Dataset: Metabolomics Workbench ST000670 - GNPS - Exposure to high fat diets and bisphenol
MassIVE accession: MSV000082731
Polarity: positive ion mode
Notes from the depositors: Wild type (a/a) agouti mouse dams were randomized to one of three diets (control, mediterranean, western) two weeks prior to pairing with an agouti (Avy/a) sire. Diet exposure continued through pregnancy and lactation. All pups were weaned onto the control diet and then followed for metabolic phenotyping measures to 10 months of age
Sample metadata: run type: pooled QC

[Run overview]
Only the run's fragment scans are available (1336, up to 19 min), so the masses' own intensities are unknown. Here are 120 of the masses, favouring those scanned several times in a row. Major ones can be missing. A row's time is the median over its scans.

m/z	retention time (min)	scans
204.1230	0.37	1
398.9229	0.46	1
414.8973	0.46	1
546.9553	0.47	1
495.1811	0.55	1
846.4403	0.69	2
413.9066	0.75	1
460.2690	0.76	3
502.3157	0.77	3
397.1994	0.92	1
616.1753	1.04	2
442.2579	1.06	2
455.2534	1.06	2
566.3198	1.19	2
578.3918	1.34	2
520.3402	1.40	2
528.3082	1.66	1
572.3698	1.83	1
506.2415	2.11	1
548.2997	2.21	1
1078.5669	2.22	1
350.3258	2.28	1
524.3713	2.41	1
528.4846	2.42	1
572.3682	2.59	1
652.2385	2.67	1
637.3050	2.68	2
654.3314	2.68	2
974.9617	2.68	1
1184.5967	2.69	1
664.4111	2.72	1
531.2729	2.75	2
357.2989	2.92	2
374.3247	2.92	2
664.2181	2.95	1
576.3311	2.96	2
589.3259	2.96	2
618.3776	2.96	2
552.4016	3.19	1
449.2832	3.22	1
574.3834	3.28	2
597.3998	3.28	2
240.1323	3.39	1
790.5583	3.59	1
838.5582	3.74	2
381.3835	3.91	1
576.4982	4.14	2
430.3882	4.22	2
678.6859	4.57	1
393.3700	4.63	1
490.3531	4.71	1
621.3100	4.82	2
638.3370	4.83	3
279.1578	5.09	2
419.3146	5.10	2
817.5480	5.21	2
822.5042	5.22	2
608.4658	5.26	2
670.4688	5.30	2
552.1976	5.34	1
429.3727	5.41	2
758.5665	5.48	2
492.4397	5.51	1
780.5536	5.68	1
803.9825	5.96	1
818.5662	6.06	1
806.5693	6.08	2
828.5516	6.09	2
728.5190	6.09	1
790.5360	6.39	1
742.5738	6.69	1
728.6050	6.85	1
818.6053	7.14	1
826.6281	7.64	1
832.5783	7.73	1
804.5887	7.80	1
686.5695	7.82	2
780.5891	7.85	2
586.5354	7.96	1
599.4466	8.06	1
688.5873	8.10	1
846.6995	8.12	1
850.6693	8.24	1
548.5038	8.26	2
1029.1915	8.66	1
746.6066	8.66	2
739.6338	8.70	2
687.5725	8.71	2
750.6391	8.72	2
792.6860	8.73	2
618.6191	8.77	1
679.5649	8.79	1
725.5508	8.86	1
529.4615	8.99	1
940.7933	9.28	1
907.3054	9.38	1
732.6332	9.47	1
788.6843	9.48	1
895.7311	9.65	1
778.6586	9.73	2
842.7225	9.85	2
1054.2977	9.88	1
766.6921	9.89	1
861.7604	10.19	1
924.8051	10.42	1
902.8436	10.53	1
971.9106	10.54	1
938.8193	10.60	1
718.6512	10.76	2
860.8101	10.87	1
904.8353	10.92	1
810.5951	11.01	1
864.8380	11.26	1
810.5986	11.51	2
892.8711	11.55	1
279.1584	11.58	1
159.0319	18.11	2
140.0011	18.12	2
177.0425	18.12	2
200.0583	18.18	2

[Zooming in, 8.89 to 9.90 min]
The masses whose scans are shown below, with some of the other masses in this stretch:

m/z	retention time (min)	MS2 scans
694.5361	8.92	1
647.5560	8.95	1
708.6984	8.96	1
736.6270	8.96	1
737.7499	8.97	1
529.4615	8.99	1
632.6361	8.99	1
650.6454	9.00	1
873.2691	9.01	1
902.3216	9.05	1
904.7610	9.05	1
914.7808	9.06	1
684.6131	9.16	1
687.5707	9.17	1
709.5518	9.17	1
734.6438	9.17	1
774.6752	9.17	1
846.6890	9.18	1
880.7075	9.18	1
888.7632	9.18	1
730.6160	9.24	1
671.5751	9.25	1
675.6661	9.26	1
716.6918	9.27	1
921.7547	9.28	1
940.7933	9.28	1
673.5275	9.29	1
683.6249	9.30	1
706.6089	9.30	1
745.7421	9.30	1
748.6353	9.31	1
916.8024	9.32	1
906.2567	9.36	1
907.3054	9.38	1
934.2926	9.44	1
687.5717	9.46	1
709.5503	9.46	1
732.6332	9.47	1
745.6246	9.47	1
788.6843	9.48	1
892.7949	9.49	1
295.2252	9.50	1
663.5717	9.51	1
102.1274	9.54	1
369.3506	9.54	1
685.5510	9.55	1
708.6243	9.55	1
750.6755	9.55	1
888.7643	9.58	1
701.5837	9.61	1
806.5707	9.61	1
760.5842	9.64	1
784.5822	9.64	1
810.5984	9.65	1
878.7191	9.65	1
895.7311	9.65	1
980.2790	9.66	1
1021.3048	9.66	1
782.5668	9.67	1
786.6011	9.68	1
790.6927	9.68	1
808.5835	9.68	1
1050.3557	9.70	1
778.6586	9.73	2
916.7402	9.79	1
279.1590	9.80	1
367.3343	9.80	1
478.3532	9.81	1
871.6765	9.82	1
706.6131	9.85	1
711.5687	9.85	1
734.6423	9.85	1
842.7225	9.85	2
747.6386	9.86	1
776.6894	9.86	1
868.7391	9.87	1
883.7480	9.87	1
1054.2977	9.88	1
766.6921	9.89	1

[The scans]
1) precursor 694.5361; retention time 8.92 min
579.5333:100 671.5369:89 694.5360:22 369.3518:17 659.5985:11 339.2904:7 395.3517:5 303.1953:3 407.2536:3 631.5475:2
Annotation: Ion formula probably C37H77NO8P+.

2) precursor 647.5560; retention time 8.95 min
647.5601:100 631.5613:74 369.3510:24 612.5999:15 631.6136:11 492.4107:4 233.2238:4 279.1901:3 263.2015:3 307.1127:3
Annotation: Ion formula probably C39H76NaO5+. This ion alone may not settle the call.

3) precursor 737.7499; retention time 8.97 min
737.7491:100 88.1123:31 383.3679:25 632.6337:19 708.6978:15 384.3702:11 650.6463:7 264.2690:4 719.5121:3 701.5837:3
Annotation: By mass alone: 88.1123 C5H14N+. Ranked ion formulas (unconfirmed): C47H97N2O3+ 0.26. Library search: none.

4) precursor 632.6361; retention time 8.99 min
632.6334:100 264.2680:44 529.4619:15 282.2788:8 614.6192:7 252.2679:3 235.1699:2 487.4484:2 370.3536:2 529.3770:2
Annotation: Ion formula C42H82NO2+; adduct and structure open. Likely class: Sphingolipids.
Assigned peaks: 235.1699: C15H23O2+; 252.2679: C17H34N+; 264.2680: C18H34N+; 282.2788: C18H36NO+; 614.6192: C42H80NO+; 632.6334: C42H82NO2+ (precursor)

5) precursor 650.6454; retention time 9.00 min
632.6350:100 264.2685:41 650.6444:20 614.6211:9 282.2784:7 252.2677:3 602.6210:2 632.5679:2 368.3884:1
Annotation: Lipid: Cer 18:1;O2/24:0 (C42H83NO3, [M+H]+).
Assigned peaks: 264.2685: C18H34N+; 282.2784: C18H36NO+; 614.6211: C42H80NO+; 632.6350: C42H82NO2+; 650.6444: C42H84NO3+ (precursor)

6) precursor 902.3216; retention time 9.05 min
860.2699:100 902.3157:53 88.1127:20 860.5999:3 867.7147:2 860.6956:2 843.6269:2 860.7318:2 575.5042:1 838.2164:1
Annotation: Mass differences fit C3H6 to 860.2699. By mass alone: 88.1127 C5H14N+. No confident formula. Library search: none.

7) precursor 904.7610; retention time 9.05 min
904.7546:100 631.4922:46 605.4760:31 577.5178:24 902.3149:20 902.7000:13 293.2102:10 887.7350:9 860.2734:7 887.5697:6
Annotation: Ion formula probably C55H102NO8+.
Assigned peaks: 293.2102: C18H29O3+; 577.5178: C37H69O4+; 605.4760: C37H65O6+; 631.4922: C39H67O6+; 887.7350: C55H99O8+; 904.7546: C55H102NO8+ (precursor)

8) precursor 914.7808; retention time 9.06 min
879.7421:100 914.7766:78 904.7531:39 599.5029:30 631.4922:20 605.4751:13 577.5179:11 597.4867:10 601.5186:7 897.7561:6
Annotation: Ion formula probably C57H104NO7+.
Assigned peaks: 577.5179: C37H69O4+; 597.4867: C39H65O4+; 599.5029: C39H67O4+; 601.5186: C39H69O4+; 605.4751: C37H65O6+; 631.4922: C39H67O6+; 879.7421: C57H99O6+; 897.7561: C57H101O7+; 914.7766: C57H104NO7+ (precursor)

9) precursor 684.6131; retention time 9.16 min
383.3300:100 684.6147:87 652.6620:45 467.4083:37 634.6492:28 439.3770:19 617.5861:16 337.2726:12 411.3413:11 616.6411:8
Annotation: Lipid: TG 38:0 (C41H78O6, [M+NH4]+).
Assigned peaks: 337.2726: C21H37O3+; 439.3770: C27H51O4+; 467.4083: C29H55O4+; 684.6147: C41H82NO6+ (precursor)

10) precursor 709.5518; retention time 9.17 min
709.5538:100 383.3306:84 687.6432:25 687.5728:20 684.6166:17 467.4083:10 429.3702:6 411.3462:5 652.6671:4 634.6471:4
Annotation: Tentatively the lipid CE 20:5;O (C47H74O3, [M+Na]+). This ion alone may not settle the call.

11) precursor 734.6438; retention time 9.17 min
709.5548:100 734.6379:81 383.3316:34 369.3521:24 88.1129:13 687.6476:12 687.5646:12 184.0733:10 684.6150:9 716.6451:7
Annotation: Ion formula probably C49H84NO3+. A better scan would help confirm this.

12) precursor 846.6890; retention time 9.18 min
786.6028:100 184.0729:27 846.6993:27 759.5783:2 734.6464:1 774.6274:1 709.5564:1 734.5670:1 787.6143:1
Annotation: Ion formula probably C48H97NO8P+. A better scan would help confirm this. Some main peaks are unassigned, so the spectrum may be mixed.

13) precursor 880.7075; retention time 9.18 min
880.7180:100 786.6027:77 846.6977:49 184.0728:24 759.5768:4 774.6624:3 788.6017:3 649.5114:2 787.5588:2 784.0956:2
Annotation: Ion formula probably C52H99NO7P+. A better scan would help confirm this. Some main peaks are unassigned, so the spectrum may be mixed.

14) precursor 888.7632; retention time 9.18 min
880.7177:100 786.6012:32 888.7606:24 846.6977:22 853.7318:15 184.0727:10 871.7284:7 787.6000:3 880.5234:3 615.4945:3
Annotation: Ion formula C55H102NO7+; adduct and structure open. A better scan would help confirm this. Some main peaks are unassigned, so the spectrum may be mixed.

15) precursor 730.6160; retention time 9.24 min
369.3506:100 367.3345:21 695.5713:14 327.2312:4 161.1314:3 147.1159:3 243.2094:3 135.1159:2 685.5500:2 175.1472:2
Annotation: Likely the lipid CE 22:6;O (C49H76O3, [M+NH4]+).
Assigned peaks: 367.3345: C27H43+; 369.3506: C27H45+; 695.5713: C49H75O2+

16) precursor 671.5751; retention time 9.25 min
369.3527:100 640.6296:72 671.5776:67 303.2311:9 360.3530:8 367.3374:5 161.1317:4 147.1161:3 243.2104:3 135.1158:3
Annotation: Tentatively the lipid CE 20:5 (C47H74O2, [M+H]+).
Assigned peaks: 303.2311: C20H31O2+; 367.3374: C27H43+; 369.3527: C27H45+; 671.5776: C47H75O2+ (precursor)

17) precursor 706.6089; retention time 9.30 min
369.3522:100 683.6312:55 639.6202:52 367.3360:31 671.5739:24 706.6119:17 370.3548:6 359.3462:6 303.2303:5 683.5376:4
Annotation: Lipid CE 20:4;O (C47H76O3, [M+NH4]+); chains and positions are not fixed.
Assigned peaks: 303.2303: C20H31O2+; 367.3360: C27H43+; 369.3522: C27H45+; 671.5739: C47H75O2+; 706.6119: C47H80NO3+ (precursor)

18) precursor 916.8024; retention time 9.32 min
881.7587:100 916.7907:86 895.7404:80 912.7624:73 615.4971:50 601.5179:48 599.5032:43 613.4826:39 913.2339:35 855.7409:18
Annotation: Ion formula probably C57H106NO7+.
Assigned peaks: 599.5032: C39H67O4+; 601.5179: C39H69O4+; 615.4971: C39H67O5+; 855.7409: C55H99O6+; 881.7587: C57H101O6+; 916.7907: C57H106NO7+ (precursor)

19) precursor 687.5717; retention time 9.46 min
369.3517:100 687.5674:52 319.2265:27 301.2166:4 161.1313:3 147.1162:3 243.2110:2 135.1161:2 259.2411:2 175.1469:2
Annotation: Likely inorganic or metal-containing ion. A better scan would help confirm this.

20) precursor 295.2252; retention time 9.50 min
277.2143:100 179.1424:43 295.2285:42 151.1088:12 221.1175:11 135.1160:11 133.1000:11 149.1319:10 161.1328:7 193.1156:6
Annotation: Ion formula C18H31O3+; adduct and structure open.
Assigned peaks: 133.1000: C10H13+; 135.1160: C10H15+; 149.1319: C11H17+; 161.1328: C12H17+; 179.1424: C12H19O+; 277.2143: C18H29O2+; 295.2285: C18H31O3+ (precursor)

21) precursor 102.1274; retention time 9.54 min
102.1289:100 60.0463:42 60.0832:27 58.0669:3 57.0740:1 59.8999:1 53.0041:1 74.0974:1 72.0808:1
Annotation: Ion formula probably C6H16N+.

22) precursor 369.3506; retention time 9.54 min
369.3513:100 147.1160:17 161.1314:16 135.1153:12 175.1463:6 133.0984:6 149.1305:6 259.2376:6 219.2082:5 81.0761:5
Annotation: Ion formula C27H45+; adduct and structure open. A better scan would help confirm this.

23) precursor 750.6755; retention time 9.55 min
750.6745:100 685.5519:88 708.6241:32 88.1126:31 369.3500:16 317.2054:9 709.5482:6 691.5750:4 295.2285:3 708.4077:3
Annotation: Mass differences fit C3H6 to 708.6241. By mass alone: 88.1126 C5H14N+. No confident formula. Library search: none.

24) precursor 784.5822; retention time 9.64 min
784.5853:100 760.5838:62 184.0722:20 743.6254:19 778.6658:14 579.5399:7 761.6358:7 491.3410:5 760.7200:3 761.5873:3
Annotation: Ion formula probably C44H83NO8P+.

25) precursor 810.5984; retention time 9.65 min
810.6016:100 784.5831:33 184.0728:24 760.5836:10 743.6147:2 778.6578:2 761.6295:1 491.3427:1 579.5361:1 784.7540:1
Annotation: Level 3: PC 38:4 | C46H84NO8P | [M+H]+.
Assigned peaks: 184.0728: C5H15NO4P+; 760.5836: C42H83NO8P+; 784.5831: C44H83NO8P+; 810.6016: C46H85NO8P+ (precursor)

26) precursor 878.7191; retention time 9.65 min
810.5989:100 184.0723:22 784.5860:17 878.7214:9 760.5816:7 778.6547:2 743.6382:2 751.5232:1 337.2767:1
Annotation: Ion formula probably C56H96NO6+. A better scan would help confirm this. Some main peaks are unassigned, so the spectrum may be mixed.

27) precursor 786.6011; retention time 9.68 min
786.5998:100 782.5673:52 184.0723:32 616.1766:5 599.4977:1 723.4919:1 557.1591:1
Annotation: Fragments are those of a phosphatidylcholine. Mass fits PC 36:2, C44H84NO8P, as [M+H]+.
Assigned peaks: 184.0723: C5H15NO4P+; 786.5998: C44H85NO8P+ (precursor)

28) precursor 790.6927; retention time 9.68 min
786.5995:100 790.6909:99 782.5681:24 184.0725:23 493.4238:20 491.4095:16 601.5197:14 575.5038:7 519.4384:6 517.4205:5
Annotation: Level 3: TG 46:3 | C49H88O6 | [M+NH4]+.
Assigned peaks: 491.4095: C31H55O4+; 493.4238: C31H57O4+; 517.4205: C33H57O4+; 519.4384: C33H59O4+; 575.5038: C37H67O4+; 601.5197: C39H69O4+; 790.6909: C49H92NO6+ (precursor)

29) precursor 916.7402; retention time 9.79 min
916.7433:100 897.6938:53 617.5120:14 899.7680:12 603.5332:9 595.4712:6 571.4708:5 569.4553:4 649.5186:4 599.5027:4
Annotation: Ion formula probably C59H98NO6+.

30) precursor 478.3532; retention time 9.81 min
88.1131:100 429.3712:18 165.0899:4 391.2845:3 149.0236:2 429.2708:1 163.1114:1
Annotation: By mass alone: 88.1131 C5H14N+. Ranked ion formulas (unconfirmed): C28H48NO5+ 0.69. Top candidate: [M+H]+ of C28H47NO5. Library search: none.

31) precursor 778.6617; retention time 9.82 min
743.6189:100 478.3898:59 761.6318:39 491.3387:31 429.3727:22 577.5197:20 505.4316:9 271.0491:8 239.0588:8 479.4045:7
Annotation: Mass differences fit NH3 to 761.6318. No confident formula. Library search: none.

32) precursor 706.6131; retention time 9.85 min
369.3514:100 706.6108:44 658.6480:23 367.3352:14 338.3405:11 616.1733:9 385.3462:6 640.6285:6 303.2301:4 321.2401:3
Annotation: Lipid CE 20:4;O (C47H76O3, [M+NH4]+); chains and positions are not fixed.
Assigned peaks: 303.2301: C20H31O2+; 338.3405: C22H44NO+; 367.3352: C27H43+; 369.3514: C27H45+; 385.3462: C27H45O+; 706.6108: C47H80NO3+ (precursor)

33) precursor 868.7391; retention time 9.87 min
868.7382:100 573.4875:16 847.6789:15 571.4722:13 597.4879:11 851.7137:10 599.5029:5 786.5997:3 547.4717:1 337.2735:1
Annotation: Lipid: TG 52:6 (C55H94O6, [M+NH4]+).
Assigned peaks: 337.2735: C21H37O3+; 547.4717: C35H63O4+; 571.4722: C37H63O4+; 573.4875: C37H65O4+; 597.4879: C39H65O4+; 599.5029: C39H67O4+; 851.7137: C55H95O6+; 868.7382: C55H98NO6+ (precursor)

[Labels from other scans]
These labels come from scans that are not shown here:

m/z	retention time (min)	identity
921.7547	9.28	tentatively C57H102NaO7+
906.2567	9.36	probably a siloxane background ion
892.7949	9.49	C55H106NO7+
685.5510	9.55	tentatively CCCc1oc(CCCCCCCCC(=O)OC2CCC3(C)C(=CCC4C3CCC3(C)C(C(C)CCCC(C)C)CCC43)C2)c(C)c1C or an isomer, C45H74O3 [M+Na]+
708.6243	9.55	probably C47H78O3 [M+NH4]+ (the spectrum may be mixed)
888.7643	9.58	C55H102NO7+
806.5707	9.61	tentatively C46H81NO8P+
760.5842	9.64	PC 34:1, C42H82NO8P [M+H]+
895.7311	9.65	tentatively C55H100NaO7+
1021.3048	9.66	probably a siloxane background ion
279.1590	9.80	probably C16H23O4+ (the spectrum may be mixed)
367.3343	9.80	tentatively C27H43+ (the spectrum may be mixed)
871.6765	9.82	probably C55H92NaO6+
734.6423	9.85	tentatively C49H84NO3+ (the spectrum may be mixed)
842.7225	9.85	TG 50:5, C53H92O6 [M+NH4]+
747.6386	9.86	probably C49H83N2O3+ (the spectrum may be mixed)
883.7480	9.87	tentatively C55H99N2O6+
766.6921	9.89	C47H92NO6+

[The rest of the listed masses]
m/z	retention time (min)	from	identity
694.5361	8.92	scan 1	tentatively C37H77NO8P+
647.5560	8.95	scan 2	tentatively C39H76NaO5+
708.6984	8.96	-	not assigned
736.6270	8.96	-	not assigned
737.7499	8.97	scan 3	not assigned
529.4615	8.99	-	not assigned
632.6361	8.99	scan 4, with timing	probably [M+H-H2O]+ of the molecule that gives 650.6454 (Cer 18:1;O2/24:0)
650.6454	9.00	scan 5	Cer 18:1;O2/24:0, C42H83NO3 [M+H]+
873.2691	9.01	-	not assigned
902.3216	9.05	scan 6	not assigned
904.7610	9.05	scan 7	tentatively C55H102NO8+
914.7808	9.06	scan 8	tentatively C57H104NO7+
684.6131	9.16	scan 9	TG 38:0, C41H78O6 [M+NH4]+
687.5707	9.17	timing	probably [M+H]+ of the molecule that gives 709.5518 (tentatively CE 20:5;O)
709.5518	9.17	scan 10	tentatively CE 20:5;O, C47H74O3 [M+Na]+
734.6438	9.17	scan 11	tentatively C49H84NO3+
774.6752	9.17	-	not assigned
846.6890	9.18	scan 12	tentatively C48H97NO8P+ (the spectrum may be mixed)
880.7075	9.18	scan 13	tentatively C52H99NO7P+ (the spectrum may be mixed)
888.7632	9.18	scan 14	probably C55H102NO7+ (the spectrum may be mixed)
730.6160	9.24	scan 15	likely CE 22:6;O, C49H76O3 [M+NH4]+
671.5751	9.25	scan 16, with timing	tentatively CE 20:5, C47H74O2 [M+H]+, though it may just be [M+H-H2O]+ of the molecule that gives 706.6089 (CE 20:4;O)
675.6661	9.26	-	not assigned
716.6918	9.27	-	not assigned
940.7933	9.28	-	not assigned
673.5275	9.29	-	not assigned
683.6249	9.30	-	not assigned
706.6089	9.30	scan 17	CE 20:4;O, C47H76O3 [M+NH4]+
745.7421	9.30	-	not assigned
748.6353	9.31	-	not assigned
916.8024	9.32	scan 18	tentatively C57H106NO7+
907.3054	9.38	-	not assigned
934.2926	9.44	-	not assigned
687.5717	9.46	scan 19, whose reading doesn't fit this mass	not assigned
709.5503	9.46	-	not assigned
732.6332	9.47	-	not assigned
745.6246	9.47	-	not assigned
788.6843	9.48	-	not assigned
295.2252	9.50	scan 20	C18H31O3+
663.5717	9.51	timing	probably [M+H]+ of the molecule that gives 685.5510 (C45H74O3)
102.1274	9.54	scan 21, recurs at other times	tentatively C6H16N+ (perhaps background, or a peak's tail)
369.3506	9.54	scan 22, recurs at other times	probably C27H45+ (perhaps background, or a peak's tail)
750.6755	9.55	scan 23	not assigned
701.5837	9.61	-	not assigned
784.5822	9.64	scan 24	tentatively C44H83NO8P+
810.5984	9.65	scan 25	PC 38:4, C46H84NO8P [M+H]+
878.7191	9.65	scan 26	tentatively C56H96NO6+ (the spectrum may be mixed)
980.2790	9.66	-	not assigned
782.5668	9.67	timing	probably [M+Na]+ of the molecule that gives 760.5842 (PC 34:1)
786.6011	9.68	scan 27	PC 36:2, C44H84NO8P [M+H]+
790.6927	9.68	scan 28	TG 46:3, C49H88O6 [M+NH4]+
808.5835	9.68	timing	probably [M+Na]+ of the molecule that gives 786.6011 (PC 36:2)
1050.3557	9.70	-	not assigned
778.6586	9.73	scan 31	not assigned
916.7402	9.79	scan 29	tentatively C59H98NO6+
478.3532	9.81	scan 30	not assigned
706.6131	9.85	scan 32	CE 20:4;O, C47H76O3 [M+NH4]+
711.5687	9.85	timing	probably [M+Na]+ of the molecule that gives 706.6131 (CE 20:4;O)
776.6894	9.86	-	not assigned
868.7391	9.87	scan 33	TG 52:6, C55H94O6 [M+NH4]+
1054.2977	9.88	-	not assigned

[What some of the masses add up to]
- At 9.00 min, 2 masses probably come from one molecule, Cer 18:1;O2/24:0 (C42H83NO3): 650.6454 [M+H]+ and 632.6361 [M+H-H2O]+.
- At 9.17 min, 2 masses probably come from one molecule, tentatively CE 20:5;O (C47H74O3): 709.5518 [M+Na]+ and 687.5707 [M+H]+.
- At 9.55 min, 2 masses probably come from one molecule, tentatively CCCc1oc(CCCCCCCCC(=O)OC2CCC3(C)C(=CCC4C3CCC3(C)C(C(C)CCCC(C)C)CCC43)C2)c(C)c1C or an isomer (C45H74O3): 685.5510 [M+Na]+ and 663.5717 [M+H]+.
- At 9.64 min, 2 masses probably come from one molecule, PC 34:1 (C42H82NO8P): 760.5842 [M+H]+ and 782.5668 [M+Na]+.
- At 9.68 min, 2 masses probably come from one molecule, PC 36:2 (C44H84NO8P): 786.6011 [M+H]+ and 808.5835 [M+Na]+.
- At 9.85 min, 2 masses probably come from one molecule, CE 20:4;O (C47H76O3): 706.6131 [M+NH4]+ and 711.5687 [M+Na]+.